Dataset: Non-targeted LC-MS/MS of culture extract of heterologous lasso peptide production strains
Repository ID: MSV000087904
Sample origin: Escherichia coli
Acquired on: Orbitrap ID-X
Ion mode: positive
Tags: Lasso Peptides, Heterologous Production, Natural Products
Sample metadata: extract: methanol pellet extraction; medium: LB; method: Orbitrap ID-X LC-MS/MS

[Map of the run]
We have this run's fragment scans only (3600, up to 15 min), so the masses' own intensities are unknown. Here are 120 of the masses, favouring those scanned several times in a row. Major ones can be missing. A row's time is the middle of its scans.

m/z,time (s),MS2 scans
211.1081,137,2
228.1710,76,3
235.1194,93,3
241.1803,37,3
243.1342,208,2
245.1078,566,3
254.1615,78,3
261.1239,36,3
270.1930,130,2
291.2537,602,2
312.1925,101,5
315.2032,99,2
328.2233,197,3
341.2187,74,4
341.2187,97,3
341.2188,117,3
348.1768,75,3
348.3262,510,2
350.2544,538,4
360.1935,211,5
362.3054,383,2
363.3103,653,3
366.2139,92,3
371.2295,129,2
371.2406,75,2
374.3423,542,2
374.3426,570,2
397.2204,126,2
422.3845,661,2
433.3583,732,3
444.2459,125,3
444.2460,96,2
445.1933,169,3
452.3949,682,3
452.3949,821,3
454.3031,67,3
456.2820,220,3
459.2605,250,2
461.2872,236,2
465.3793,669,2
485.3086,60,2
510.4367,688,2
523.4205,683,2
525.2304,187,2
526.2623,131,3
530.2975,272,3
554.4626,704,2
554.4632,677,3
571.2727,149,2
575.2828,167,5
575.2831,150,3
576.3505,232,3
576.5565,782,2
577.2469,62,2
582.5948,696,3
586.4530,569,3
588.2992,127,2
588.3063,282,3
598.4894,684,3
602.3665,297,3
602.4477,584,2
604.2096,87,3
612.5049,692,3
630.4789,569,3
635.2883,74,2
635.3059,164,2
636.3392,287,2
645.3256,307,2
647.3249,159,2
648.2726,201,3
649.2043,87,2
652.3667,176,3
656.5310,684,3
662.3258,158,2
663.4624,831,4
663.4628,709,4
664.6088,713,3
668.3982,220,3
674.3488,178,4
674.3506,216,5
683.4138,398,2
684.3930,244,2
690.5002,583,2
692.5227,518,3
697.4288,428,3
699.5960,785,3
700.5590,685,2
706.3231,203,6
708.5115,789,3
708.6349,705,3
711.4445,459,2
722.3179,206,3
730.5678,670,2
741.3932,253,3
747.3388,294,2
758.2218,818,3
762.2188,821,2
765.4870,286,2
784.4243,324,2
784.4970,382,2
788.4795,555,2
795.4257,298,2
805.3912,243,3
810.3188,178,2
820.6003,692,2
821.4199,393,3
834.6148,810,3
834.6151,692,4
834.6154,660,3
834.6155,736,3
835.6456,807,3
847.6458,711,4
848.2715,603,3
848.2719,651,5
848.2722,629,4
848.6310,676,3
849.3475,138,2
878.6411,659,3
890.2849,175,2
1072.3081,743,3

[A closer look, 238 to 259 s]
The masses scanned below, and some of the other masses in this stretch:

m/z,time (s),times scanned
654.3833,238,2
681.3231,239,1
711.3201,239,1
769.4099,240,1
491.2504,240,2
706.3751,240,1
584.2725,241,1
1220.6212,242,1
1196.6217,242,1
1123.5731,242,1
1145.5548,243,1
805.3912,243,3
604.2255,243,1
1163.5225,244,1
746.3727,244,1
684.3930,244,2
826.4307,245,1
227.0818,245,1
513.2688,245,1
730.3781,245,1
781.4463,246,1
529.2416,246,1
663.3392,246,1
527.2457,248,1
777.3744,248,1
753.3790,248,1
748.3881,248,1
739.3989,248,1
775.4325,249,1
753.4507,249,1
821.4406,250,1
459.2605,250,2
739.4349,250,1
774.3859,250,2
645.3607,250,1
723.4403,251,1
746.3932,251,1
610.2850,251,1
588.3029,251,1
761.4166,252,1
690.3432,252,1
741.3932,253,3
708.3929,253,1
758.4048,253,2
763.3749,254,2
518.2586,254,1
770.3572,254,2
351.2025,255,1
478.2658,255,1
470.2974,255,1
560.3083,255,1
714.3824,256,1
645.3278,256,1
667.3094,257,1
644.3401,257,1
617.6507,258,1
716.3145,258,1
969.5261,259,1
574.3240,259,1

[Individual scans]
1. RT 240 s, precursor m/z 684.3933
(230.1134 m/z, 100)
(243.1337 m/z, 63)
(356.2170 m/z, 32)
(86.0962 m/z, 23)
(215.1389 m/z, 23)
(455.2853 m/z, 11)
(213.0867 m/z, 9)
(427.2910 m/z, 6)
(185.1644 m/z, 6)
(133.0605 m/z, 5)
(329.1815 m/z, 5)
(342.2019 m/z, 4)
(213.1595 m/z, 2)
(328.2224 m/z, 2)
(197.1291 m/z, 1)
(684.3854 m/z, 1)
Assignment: C31H54N7O10+; most likely C31H53N7O10 as [M+H]+. No structure assigned. Estimated probability 0.97. Likely class: Carboxylic acids and derivatives.
Assigned peaks:
- 684.3854 = C31H54N7O10+ (precursor)
- 356.2170 = C17H30N3O5+
- 243.1337 = C11H19N2O4+
- 230.1134 = C9H16N3O4+
- 215.1389 = C10H19N2O3+
- 213.0867 = C9H13N2O4+
- 185.1644 = C10H21N2O+
- 133.0605 = C4H9N2O3+
- 86.0962 = C5H12N+

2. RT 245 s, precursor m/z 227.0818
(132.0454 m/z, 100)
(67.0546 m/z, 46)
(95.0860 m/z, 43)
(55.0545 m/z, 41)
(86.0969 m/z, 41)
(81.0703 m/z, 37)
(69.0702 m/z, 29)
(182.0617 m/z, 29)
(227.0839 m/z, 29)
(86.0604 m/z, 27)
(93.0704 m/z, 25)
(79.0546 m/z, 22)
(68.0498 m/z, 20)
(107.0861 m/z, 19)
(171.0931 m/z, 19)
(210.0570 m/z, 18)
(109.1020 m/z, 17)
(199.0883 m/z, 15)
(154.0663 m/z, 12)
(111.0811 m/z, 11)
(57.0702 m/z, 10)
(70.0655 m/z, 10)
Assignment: Best ion formula, uncertain: C13H11N2O2+. The call may need more than this one scan.

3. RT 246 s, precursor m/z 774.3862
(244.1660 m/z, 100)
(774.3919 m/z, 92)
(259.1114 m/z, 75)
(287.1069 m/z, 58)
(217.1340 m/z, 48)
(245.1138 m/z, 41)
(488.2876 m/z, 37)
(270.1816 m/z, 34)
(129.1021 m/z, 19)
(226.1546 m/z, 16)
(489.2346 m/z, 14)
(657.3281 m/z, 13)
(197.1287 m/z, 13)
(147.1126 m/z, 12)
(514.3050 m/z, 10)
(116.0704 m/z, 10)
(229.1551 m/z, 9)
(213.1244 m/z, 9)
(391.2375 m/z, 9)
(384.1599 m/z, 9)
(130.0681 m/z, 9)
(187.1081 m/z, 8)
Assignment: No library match. No confident formula. Fragments with one fitting formula: 147.1126 C6H15N2O2+, 129.1021 C6H13N2O+, 116.0704 C5H10NO2+.

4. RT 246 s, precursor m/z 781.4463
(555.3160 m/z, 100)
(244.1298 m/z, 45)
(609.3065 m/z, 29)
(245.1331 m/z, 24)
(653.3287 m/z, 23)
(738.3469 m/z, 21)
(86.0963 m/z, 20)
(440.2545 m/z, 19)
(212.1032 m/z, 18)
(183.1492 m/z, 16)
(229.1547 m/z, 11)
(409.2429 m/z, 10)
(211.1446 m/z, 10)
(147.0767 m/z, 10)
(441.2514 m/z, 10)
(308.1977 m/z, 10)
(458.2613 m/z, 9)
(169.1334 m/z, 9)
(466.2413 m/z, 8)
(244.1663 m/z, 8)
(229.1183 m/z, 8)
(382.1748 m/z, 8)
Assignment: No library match. No confident formula. Fragments with one fitting formula: 169.1334 C9H17N2O+, 147.0767 C5H11N2O3+, 86.0963 C5H12N+.

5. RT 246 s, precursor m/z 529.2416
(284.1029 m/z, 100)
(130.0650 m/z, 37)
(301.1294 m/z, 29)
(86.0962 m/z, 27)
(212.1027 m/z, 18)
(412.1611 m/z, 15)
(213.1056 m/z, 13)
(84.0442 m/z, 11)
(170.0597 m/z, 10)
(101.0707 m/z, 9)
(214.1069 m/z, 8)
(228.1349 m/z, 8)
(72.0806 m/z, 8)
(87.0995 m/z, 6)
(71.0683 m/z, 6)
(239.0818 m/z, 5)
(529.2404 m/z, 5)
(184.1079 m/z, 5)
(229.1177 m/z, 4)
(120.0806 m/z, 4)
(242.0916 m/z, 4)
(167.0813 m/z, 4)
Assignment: C25H33N6O7+; most likely C25H32N6O7 as [M+H]+. No structure assigned. A better scan would help confirm this. Estimated probability 0.84.
Assigned peaks:
- 529.2404 = C25H33N6O7+ (precursor)
- 412.1611 = C20H22N5O5+ (loss of C5H11NO2)
- 284.1029 = C15H14N3O3+
- 242.0916 = C13H12N3O2+
- 239.0818 = C14H11N2O2+
- 229.1177 = C10H17N2O4+
- 228.1349 = C10H18N3O3+
- 214.1069 = C10H16NO4+
- 212.1027 = C9H14N3O3+
- 184.1079 = C8H14N3O2+
- 170.0597 = C11H8NO+
- 130.0650 = C9H8N+
- 120.0806 = C8H10N+
- 101.0707 = C4H9N2O+
- 86.0962 = C5H12N+
- 84.0442 = C4H6NO+
- 72.0806 = C4H10N+

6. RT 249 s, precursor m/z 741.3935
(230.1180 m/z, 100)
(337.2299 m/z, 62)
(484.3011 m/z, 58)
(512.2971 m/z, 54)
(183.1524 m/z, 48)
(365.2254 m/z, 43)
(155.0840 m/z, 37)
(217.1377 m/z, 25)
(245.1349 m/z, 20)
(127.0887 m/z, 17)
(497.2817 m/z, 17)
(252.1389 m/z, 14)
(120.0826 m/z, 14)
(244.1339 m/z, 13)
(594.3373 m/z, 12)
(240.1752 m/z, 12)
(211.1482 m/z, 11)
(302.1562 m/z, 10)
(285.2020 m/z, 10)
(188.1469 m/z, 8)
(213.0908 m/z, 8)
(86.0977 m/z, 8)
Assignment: C36H53N8O9+; most likely C36H52N8O9 as [M+H]+. No structure assigned. Estimated probability 0.83.
Structure candidates for C36H52N8O9 [M+H]+, most likely first:
- 0.47 CCC(C)C(NC(=O)C1CCCN1C(=O)CNC(=O)C1CCCN1C(=O)C(N)Cc1ccccc1)C(=O)N1CCCC1C(=O)NC(CC(N)=O)C(=O)O
- 0.53 something else
Assigned peaks:
- 337.2299 = C11H29N8O4+
- 285.2020 = C12H25N6O2+
- 252.1389 = C17H18NO+
- 245.1349 = C8H17N6O3+
- 244.1339 = C15H18NO2+
- 240.1752 = C17H22N+
- 230.1180 = C14H16NO2+
- 213.0908 = C14H13O2+
- 211.1482 = C16H19+

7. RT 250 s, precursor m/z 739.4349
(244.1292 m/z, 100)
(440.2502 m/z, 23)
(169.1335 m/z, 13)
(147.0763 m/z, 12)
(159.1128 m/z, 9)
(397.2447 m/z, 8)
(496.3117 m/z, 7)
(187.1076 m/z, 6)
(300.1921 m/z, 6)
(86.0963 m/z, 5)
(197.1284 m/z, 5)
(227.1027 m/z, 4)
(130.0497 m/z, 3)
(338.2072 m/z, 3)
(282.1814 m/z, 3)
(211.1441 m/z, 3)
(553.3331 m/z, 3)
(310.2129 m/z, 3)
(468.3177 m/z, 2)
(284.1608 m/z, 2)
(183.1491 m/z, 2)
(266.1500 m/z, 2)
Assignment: C34H59N8O10+; most likely C34H58N8O10 as [M+H]+. No structure assigned. Estimated probability 0.93.
Assigned peaks:
- 244.1292 = C10H18N3O4+
- 197.1284 = C10H17N2O2+
- 187.1076 = C8H15N2O3+
- 169.1335 = C9H17N2O+
- 159.1128 = C7H15N2O2+
- 147.0763 = C5H11N2O3+
- 86.0963 = C5H12N+

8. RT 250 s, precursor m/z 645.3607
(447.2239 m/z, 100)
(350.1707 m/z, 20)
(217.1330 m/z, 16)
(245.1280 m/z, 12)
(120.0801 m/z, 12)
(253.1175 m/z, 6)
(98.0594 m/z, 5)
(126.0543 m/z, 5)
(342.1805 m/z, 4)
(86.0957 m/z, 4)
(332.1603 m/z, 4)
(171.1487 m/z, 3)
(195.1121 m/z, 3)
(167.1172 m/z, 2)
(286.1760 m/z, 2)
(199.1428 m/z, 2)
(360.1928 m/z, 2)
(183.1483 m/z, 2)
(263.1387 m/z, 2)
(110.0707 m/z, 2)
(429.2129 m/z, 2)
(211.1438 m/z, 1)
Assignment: C32H49N6O8+; most likely C32H48N6O8 as [M+H]+. No structure assigned. Estimated probability 0.98. Likely class: Polypeptides.
Structure candidates for C32H48N6O8 [M+H]+, most likely first:
- 0.09 CC(C)C(N)C(=O)NC(C(=O)N1CCCC1C(=O)N1CCCC1C(=O)NC(Cc1ccccc1)C(=O)NC(CO)C(=O)O)C(C)C (in silico)
- 0.05 CCC(N)C(=O)NC(C(=O)N1CCCC1C(=O)N1CCCC1C(=O)NC(Cc1ccccc1)C(=O)NC(CO)C(=O)O)C(C)CC (in silico)
- 0.86 something else
Assigned peaks:
- 447.2239 = C22H31N4O6+ (loss of C10H18N2O2)
- 350.1707 = C17H24N3O5+
- 253.1175 = C12H17N2O4+
- 245.1280 = C14H17N2O2+
- 217.1330 = C13H17N2O+
- 126.0543 = C6H8NO2+
- 120.0801 = C8H10N+
- 98.0594 = C5H8NO+

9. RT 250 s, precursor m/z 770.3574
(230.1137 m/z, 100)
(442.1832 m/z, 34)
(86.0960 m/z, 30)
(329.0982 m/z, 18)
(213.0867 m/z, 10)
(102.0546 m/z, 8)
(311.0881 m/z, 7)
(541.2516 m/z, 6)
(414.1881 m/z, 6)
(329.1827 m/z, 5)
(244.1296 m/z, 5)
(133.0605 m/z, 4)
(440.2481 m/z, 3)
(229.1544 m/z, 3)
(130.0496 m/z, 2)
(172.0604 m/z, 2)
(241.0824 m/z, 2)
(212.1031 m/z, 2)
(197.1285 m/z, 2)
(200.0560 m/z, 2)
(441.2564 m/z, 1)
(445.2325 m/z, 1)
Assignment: C33H52N7O14+; most likely C33H51N7O14 as [M+H]+. No structure assigned. Estimated probability 0.77. Likely class: Carboxylic acids and derivatives.
Assigned peaks:
- 329.1827 = C14H25N4O5+
- 230.1137 = C9H16N3O4+
- 213.0867 = C9H13N2O4+
- 133.0605 = C4H9N2O3+
- 102.0546 = C4H8NO2+
- 86.0960 = C5H12N+

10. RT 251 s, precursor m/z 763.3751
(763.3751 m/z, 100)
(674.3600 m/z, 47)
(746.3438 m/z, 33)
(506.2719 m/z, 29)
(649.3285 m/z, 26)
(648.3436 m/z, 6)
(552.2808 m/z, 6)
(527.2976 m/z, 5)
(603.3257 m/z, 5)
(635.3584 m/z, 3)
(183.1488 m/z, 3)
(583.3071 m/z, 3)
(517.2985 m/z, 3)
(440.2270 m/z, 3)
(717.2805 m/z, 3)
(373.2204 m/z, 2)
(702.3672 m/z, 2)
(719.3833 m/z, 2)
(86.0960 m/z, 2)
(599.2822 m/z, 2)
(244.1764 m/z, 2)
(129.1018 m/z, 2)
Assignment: Appears at about the same time as scan 6, and the two masses fit one molecule, C36H52N8O9, as [M+H]+ there and [M+Na]+ here. The ion is then C36H52N8NaO9+.

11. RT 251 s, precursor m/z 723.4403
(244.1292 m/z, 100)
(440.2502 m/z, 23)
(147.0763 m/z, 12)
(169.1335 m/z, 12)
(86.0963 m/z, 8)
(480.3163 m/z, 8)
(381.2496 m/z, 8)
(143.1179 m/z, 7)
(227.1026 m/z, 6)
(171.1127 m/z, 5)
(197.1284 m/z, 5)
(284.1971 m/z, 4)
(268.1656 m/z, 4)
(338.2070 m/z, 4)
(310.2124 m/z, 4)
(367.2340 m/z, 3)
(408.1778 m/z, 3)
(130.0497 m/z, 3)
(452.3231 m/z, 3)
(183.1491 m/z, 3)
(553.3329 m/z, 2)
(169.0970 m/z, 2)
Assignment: C34H59N8O9+; most likely C34H58N8O9 as [M+H]+. No structure assigned. Estimated probability 0.94.
Assigned peaks:
- 440.2502 = C20H34N5O6+
- 284.1971 = C14H26N3O3+
- 268.1656 = C13H22N3O3+
- 244.1292 = C10H18N3O4+
- 227.1026 = C10H15N2O4+
- 197.1284 = C10H17N2O2+
- 171.1127 = C8H15N2O2+
- 169.1335 = C9H17N2O+
- 147.0763 = C5H11N2O3+
- 143.1179 = C7H15N2O+
- 86.0963 = C5H12N+

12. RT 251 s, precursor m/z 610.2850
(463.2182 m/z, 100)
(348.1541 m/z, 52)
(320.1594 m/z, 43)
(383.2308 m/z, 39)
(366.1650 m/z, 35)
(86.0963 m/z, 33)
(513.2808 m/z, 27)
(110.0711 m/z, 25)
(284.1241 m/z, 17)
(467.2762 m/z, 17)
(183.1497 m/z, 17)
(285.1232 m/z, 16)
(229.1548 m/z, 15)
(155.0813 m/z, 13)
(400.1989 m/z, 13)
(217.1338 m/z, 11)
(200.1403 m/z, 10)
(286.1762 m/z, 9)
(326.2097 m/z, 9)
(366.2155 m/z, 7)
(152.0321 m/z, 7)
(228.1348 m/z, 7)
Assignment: C29H41N5NaO8+; most likely C29H41N5O8 as [M+Na]+. No structure assigned. Another ion of the same compound would help confirm this. Estimated probability 0.93.
Assigned peaks:
- 383.2308 = C21H32N2NaO3+
- 366.2155 = C20H29N3NaO2+
- 326.2097 = C19H29NNaO2+
- 286.1762 = C13H24N3O4+
- 285.1232 = C16H17N2O3+
- 284.1241 = C12H18N3O5+
- 229.1548 = C11H21N2O3+
- 228.1348 = C10H18N3O3+
- 217.1338 = C13H17N2O+
- 183.1497 = C10H19N2O+
- 155.0813 = C7H11N2O2+
- 152.0321 = C5H7NNaO3+
- 110.0711 = C5H8N3+
- 86.0963 = C5H12N+

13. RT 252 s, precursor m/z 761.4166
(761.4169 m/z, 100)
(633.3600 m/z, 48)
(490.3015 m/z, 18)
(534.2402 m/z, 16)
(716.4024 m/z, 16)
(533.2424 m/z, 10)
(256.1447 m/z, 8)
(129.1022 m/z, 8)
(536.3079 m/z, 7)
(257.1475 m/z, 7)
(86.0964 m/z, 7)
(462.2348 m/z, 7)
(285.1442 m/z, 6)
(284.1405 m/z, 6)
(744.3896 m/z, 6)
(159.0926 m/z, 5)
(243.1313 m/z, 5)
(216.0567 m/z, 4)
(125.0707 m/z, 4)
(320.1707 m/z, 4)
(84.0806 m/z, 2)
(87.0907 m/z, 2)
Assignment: Appears at about the same time as scan 7, and together they fit one molecule, C34H58N8O10, as [M+H]+ there and [M+Na]+ here. That would make the ion C34H58N8NaO10+.
Assigned peaks:
- 761.4169 = C34H58N8NaO10+ (precursor)
- 744.3896 = C34H55N7NaO10+ (loss of NH3)
- 533.2424 = C21H34N8NaO7+
- 256.1447 = C15H18N3O+
- 129.1022 = C6H13N2O+
- 125.0707 = C6H9N2O+
- 87.0907 = C4H11N2+
- 86.0964 = C5H12N+
- 84.0806 = C5H10N+

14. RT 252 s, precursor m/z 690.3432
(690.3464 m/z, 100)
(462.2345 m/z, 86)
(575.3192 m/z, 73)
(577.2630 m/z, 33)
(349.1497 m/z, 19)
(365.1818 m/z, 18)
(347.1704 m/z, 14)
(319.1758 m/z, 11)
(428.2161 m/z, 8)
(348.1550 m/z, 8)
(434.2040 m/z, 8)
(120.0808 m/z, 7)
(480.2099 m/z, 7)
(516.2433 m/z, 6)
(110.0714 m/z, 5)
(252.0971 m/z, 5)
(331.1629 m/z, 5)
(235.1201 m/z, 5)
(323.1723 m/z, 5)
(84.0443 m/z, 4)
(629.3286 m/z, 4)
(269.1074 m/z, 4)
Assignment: C30H49N7NaO10+; most likely C30H49N7O10 as [M+Na]+. No structure assigned. Estimated probability 0.96.
Assigned peaks:
- 690.3464 = C30H49N7NaO10+ (precursor)
- 629.3286 = C29H46N6NaO8+ (loss of CH3NO2)
- 575.3192 = C28H43N6O7+ (loss of C2H6NNaO3)
- 269.1074 = C19H13N2+
- 235.1201 = C14H16N2Na+
- 120.0808 = C8H10N+
- 110.0714 = C5H8N3+
- 84.0443 = C4H6NO+

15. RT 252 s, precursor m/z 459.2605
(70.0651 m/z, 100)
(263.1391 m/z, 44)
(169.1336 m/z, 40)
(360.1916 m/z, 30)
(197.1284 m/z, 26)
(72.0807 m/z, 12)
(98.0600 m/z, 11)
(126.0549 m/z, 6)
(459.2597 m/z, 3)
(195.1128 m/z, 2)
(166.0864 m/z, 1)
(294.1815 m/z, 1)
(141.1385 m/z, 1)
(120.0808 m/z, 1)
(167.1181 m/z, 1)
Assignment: C24H35N4O5+; most likely C24H34N4O5 as [M+H]+. No structure assigned. Estimated probability 0.99. Likely class: Polypeptides.
Structure candidates for C24H34N4O5 [M+H]+, most likely first:
- 0.22 CC(C)C(N)C(=O)N1CCCC1C(=O)N1CCCC1C(=O)NC(Cc1ccccc1)C(=O)O (in silico)
- 0.78 something else
Assigned peaks:
- 459.2597 = C24H35N4O5+ (precursor)
- 360.1916 = C19H26N3O4+ (loss of C5H9NO)
- 263.1391 = C14H19N2O3+ (loss of C10H16N2O2)
- 197.1284 = C10H17N2O2+
- 169.1336 = C9H17N2O+
- 126.0549 = C6H8NO2+
- 98.0600 = C5H8NO+
- 72.0807 = C4H10N+
- 70.0651 = C4H8N+

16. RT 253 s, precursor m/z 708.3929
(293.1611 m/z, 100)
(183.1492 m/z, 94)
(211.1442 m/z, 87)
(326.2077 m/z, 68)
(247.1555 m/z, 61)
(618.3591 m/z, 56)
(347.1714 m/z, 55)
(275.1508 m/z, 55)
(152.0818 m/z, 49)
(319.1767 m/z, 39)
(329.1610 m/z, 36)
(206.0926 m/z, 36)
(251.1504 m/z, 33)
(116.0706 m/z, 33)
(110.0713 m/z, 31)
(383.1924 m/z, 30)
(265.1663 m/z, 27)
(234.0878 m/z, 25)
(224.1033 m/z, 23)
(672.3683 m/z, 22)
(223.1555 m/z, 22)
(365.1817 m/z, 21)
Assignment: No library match. Formula candidates: C32H58N3O14+, score 0.19. Fragments with one fitting formula: 152.0818 C7H10N3O+, 116.0706 C5H10NO2+, 110.0713 C5H8N3+.

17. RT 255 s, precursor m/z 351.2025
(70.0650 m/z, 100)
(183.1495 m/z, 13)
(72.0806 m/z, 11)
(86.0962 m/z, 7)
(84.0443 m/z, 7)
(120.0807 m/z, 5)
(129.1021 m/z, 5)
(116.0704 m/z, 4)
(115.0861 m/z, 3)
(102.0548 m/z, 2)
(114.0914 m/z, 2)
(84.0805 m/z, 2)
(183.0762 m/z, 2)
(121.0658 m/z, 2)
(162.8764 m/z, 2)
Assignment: The ion is C17H27N4O4+. Estimated probability 0.99. Likely class: Carboxylic acids and derivatives.
Assigned peaks:
- 183.1495 = C10H19N2O+ (loss of C7H8N2O3)
- 129.1021 = C6H13N2O+
- 120.0807 = C8H10N+
- 86.0962 = C5H12N+
- 84.0443 = C4H6NO+
- 72.0806 = C4H10N+
- 70.0650 = C4H8N+

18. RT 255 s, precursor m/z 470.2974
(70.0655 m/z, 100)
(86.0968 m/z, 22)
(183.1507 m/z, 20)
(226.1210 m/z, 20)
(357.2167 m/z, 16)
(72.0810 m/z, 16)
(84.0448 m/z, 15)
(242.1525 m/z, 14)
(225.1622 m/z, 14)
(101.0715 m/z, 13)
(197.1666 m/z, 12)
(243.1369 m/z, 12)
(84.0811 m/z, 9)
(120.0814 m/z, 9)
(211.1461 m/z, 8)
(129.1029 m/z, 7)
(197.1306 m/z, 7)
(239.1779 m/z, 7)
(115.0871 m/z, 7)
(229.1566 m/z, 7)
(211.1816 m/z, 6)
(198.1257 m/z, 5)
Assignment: C22H40N5O6+; most likely C22H39N5O6 as [M+H]+. No structure assigned. Estimated probability 0.97.
Assigned peaks:
- 357.2167 = C21H29N2O3+
- 242.1525 = C14H18N4+•
- 226.1210 = C13H14N4+•
- 129.1029 = C6H13N2O+
- 120.0814 = C8H10N+
- 115.0871 = C5H11N2O+
- 101.0715 = C4H9N2O+
- 86.0968 = C5H12N+
- 84.0811 = C5H10N+
- 84.0448 = C4H6NO+
- 72.0810 = C4H10N+
- 70.0655 = C4H8N+

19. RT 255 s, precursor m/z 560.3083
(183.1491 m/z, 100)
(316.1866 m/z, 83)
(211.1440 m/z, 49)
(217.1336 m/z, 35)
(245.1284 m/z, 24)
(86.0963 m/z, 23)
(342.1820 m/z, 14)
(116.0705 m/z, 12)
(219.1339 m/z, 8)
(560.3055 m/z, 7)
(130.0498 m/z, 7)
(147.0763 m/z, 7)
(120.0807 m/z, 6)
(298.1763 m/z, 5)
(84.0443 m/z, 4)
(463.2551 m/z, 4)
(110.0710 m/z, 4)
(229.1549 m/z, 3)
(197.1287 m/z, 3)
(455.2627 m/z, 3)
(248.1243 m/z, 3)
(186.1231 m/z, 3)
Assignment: C28H42N5O7+; most likely C28H41N5O7 as [M+H]+. No structure assigned. Estimated probability 0.99. Likely class: Polypeptides.
Structure candidates for C28H41N5O7 [M+H]+, most likely first:
- 0.13 CCC(C)C(NC(=O)C1CCCN1C(=O)C(Cc1ccccc1)NC(=O)C1CCCN1)C(=O)NC(CO)C(=O)O (in silico)
- 0.87 something else
Assigned peaks:
- 560.3055 = C28H42N5O7+ (precursor)
- 342.1820 = C19H24N3O3+
- 316.1866 = C14H26N3O5+
- 298.1763 = C14H24N3O4+
- 245.1284 = C14H17N2O2+
- 219.1339 = C9H19N2O4+
- 217.1336 = C13H17N2O+
- 211.1440 = C11H19N2O2+
- 183.1491 = C10H19N2O+
- 147.0763 = C5H11N2O3+
- 130.0498 = C5H8NO3+
- 120.0807 = C8H10N+
- 116.0705 = C5H10NO2+
- 86.0963 = C5H12N+
- 84.0443 = C4H6NO+

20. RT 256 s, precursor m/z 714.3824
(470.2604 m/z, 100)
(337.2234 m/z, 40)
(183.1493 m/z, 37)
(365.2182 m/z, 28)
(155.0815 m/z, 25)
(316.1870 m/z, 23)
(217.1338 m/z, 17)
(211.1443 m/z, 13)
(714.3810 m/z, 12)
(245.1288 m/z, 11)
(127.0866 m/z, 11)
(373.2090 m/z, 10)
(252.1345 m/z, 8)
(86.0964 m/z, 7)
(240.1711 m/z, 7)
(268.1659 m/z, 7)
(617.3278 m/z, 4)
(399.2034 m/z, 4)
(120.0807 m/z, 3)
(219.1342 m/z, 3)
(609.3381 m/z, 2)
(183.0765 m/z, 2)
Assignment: C35H52N7O9+; most likely C35H51N7O9 as [M+H]+. No structure assigned. Estimated probability 0.99. Likely class: Polypeptides.
Structure candidates for C35H51N7O9 [M+H]+, most likely first:
- 0.13 CCC(C)C(NC(=O)C1CCCN1C(=O)CNC(=O)C1CCCN1C(=O)C(Cc1ccccc1)NC(=O)C1CCCN1)C(=O)NC(CO)C(=O)O (in silico)
- 0.87 something else
Assigned peaks:
- 714.3810 = C35H52N7O9+ (precursor)
- 617.3278 = C30H45N6O8+ (loss of C5H7NO)
- 470.2604 = C21H36N5O7+
- 373.2090 = C16H29N4O6+
- 268.1659 = C13H22N3O3+
- 252.1345 = C12H18N3O3+
- 245.1288 = C14H17N2O2+
- 240.1711 = C12H22N3O2+
- 217.1338 = C13H17N2O+
- 211.1443 = C11H19N2O2+
- 183.1493 = C10H19N2O+
- 155.0815 = C7H11N2O2+
- 127.0866 = C6H11N2O+
- 86.0964 = C5H12N+

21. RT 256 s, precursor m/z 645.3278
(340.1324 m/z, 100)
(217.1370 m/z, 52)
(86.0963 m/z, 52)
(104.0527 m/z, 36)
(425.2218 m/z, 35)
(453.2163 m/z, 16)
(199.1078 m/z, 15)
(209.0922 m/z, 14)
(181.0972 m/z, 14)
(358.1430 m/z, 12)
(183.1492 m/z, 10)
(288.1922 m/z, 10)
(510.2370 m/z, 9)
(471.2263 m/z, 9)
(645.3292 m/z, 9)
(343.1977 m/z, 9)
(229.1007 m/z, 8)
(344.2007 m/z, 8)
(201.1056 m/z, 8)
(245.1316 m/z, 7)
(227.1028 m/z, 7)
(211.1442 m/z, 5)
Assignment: C28H49N6O9S+; most likely C28H48N6O9S as [M+H]+. No structure assigned. Estimated probability 0.94. Likely class: Polypeptides.
Assigned peaks:
- 645.3292 = C28H49N6O9S+ (precursor)
- 510.2370 = C23H36N5O6S+ (loss of C5H13NO3)
- 471.2263 = C21H35N4O6S+ (loss of C7H14N2O3)
- 358.1430 = C15H24N3O5S+
- 288.1922 = C13H26N3O4+
- 227.1028 = C10H15N2O4+
- 217.1370 = C10H21N2OS+
- 211.1442 = C11H19N2O2+
- 209.0922 = C10H13N2O3+
- 201.1056 = C9H17N2OS+
- 199.1078 = C9H15N2O3+
- 183.1492 = C10H19N2O+
- 181.0972 = C9H13N2O2+
- 104.0527 = C4H10NS+
- 86.0963 = C5H12N+

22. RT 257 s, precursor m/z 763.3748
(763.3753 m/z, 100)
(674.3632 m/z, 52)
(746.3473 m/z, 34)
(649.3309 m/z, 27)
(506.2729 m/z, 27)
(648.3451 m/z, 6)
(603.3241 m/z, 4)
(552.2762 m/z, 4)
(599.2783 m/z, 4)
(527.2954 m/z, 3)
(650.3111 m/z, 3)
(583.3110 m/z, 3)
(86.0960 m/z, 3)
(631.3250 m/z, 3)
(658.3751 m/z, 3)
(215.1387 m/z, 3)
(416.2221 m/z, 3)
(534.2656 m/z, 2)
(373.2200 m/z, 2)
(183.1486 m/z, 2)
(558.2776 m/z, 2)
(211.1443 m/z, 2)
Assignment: Appears at about the same time as scan 6, and together they fit one molecule, C36H52N8O9, as [M+H]+ there and [M+Na]+ here. The ion is then C36H52N8NaO9+.
Assigned peaks:
- 763.3753 = C36H52N8NaO9+ (precursor)
- 746.3473 = C36H49N7NaO9+ (loss of NH3)
- 631.3250 = C34H43N6O6+
- 599.2783 = C27H40N6NaO8+ (loss of C9H12N2O)
- 583.3110 = C30H40N8NaO3+ (loss of C6H12O6)
- 215.1387 = C10H19N2O3+
- 183.1486 = C10H19N2O+
- 86.0960 = C5H12N+

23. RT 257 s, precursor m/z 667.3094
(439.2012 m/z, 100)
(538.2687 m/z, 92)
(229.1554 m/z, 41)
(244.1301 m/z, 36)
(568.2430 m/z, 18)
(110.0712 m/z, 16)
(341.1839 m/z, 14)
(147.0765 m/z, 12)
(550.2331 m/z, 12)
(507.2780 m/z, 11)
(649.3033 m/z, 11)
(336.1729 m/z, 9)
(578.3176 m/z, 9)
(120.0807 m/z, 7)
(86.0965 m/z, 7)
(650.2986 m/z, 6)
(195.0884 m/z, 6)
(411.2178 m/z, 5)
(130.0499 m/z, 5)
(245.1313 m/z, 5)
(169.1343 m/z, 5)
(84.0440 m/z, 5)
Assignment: Elutes with scan 21, and the two masses fit one molecule, C28H48N6O9S, as [M+H]+ there and [M+Na]+ here. That would make the ion C28H48N6NaO9S+.
Assigned peaks:
- 550.2331 = C25H36N5O7S+
- 169.1343 = C9H17N2O+
- 147.0765 = C5H11N2O3+
- 130.0499 = C5H8NO3+
- 120.0807 = C8H10N+
- 110.0712 = C5H8N3+
- 86.0965 = C5H12N+
- 84.0440 = C4H6NO+

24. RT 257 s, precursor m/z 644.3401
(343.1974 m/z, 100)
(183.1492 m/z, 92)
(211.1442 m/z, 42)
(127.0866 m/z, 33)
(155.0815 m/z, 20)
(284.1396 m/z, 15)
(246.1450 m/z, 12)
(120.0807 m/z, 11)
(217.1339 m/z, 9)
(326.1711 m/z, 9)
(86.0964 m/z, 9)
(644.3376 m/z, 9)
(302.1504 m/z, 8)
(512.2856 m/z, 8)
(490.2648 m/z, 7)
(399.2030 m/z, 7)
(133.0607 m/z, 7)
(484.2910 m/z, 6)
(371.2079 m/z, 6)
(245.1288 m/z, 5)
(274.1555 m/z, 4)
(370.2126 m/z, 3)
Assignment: C31H46N7O8+; most likely C31H45N7O8 as [M+H]+. No structure assigned. Estimated probability 1.00. Likely class: Polypeptides.
Assigned peaks:
- 644.3376 = C31H46N7O8+ (precursor)
- 512.2856 = C27H38N5O5+ (loss of C4H8N2O3)
- 490.2648 = C24H36N5O6+ (loss of C7H10N2O2)
- 343.1974 = C15H27N4O5+
- 302.1504 = C16H20N3O3+
- 284.1396 = C16H18N3O2+
- 245.1288 = C14H17N2O2+
- 217.1339 = C13H17N2O+
- 211.1442 = C11H19N2O2+
- 183.1492 = C10H19N2O+
- 155.0815 = C7H11N2O2+
- 133.0607 = C4H9N2O3+
- 127.0866 = C6H11N2O+
- 120.0807 = C8H10N+
- 86.0964 = C5H12N+

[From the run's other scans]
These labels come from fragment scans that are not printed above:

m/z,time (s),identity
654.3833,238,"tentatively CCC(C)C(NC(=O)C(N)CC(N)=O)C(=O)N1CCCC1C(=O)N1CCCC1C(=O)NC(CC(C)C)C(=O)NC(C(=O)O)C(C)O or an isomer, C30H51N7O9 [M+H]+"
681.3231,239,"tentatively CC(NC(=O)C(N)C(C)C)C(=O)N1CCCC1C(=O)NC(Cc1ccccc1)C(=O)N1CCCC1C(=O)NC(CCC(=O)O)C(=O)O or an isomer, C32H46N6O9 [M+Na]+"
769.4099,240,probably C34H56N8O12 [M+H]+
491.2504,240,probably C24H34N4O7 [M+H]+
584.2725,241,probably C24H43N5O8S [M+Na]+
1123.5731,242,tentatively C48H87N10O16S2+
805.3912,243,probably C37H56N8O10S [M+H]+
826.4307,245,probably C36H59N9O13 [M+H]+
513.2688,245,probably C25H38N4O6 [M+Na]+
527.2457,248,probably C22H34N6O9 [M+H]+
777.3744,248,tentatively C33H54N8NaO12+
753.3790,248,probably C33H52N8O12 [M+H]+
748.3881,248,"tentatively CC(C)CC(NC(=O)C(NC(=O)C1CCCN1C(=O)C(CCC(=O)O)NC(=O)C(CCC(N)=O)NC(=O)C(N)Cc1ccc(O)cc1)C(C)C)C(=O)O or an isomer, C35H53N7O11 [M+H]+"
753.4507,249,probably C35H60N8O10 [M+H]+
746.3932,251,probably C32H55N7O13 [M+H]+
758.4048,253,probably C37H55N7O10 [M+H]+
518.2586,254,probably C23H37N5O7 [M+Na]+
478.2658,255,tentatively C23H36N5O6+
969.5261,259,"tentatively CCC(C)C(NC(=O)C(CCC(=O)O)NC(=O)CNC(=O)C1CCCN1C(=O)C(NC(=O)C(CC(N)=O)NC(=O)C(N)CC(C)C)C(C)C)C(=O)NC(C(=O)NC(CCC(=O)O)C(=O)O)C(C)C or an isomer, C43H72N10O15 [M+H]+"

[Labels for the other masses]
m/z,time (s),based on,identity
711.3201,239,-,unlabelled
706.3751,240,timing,probably [M+Na]+ of the molecule that gives 684.3930 (C31H53N7O10)
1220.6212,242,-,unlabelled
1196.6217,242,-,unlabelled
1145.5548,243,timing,probably [2M+Na]+ of the molecule that gives 584.2725 (C24H43N5O8S)
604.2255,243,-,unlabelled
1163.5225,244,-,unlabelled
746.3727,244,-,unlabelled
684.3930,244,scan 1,probably C31H53N7O10 [M+H]+
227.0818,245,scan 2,tentatively C13H11N2O2+
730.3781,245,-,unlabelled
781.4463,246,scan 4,unlabelled
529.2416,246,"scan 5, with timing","probably C25H32N6O7 [M+H]+, though it may just be [M+K]+ of the molecule that gives 513.2688 (C25H38N4O6)"
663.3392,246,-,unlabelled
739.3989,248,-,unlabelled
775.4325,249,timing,probably [M+Na]+ of the molecule that gives 753.4507 (C35H60N8O10)
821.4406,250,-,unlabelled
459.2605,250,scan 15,probably C24H34N4O5 [M+H]+
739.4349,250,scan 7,probably C34H58N8O10 [M+H]+
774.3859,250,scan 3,unlabelled
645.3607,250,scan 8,probably C32H48N6O8 [M+H]+
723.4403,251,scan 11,probably C34H58N8O9 [M+H]+
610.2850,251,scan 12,probably C29H41N5O8 [M+Na]+
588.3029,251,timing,probably [M+H]+ of the molecule that gives 610.2850 (C29H41N5O8)
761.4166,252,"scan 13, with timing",probably [M+Na]+ of the molecule that gives 739.4349 (C34H58N8O10)
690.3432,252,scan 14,probably C30H49N7O10 [M+Na]+
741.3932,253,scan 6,probably C36H52N8O9 [M+H]+
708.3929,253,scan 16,unlabelled
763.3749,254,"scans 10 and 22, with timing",probably [M+Na]+ of the molecule that gives 741.3932 (C36H52N8O9)
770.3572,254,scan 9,probably C33H51N7O14 [M+H]+
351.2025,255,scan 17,C17H27N4O4+
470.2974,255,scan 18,probably C22H39N5O6 [M+H]+
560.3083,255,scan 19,probably C28H41N5O7 [M+H]+
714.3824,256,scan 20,probably C35H51N7O9 [M+H]+
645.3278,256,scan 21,probably C28H48N6O9S [M+H]+
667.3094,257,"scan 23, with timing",probably [M+Na]+ of the molecule that gives 645.3278 (C28H48N6O9S)
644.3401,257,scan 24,probably C31H45N7O8 [M+H]+
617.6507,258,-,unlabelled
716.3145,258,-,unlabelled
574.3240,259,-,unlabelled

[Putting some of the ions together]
- At 241 s, 2 masses probably come from one molecule, C24H43N5O8S: 584.2725 [M+Na]+ and 1145.5548 [2M+Na]+.
- At 244 s, 2 masses probably come from one molecule, C31H53N7O10: 684.3930 [M+H]+ and 706.3751 [M+Na]+.
- At 249 s, 2 masses probably come from one molecule, C35H60N8O10: 753.4507 [M+H]+ and 775.4325 [M+Na]+.
- At 250 s, 2 masses probably come from one molecule, C34H58N8O10: 739.4349 [M+H]+ and 761.4166 [M+Na]+.
- At 251 s, 2 masses probably come from one molecule, C29H41N5O8: 610.2850 [M+Na]+ and 588.3029 [M+H]+.
- At 253 s, 2 masses probably come from one molecule, C36H52N8O9: 741.3932 [M+H]+ and 763.3749 [M+Na]+.
- At 256 s, 2 masses probably come from one molecule, C28H48N6O9S: 645.3278 [M+H]+ and 667.3094 [M+Na]+.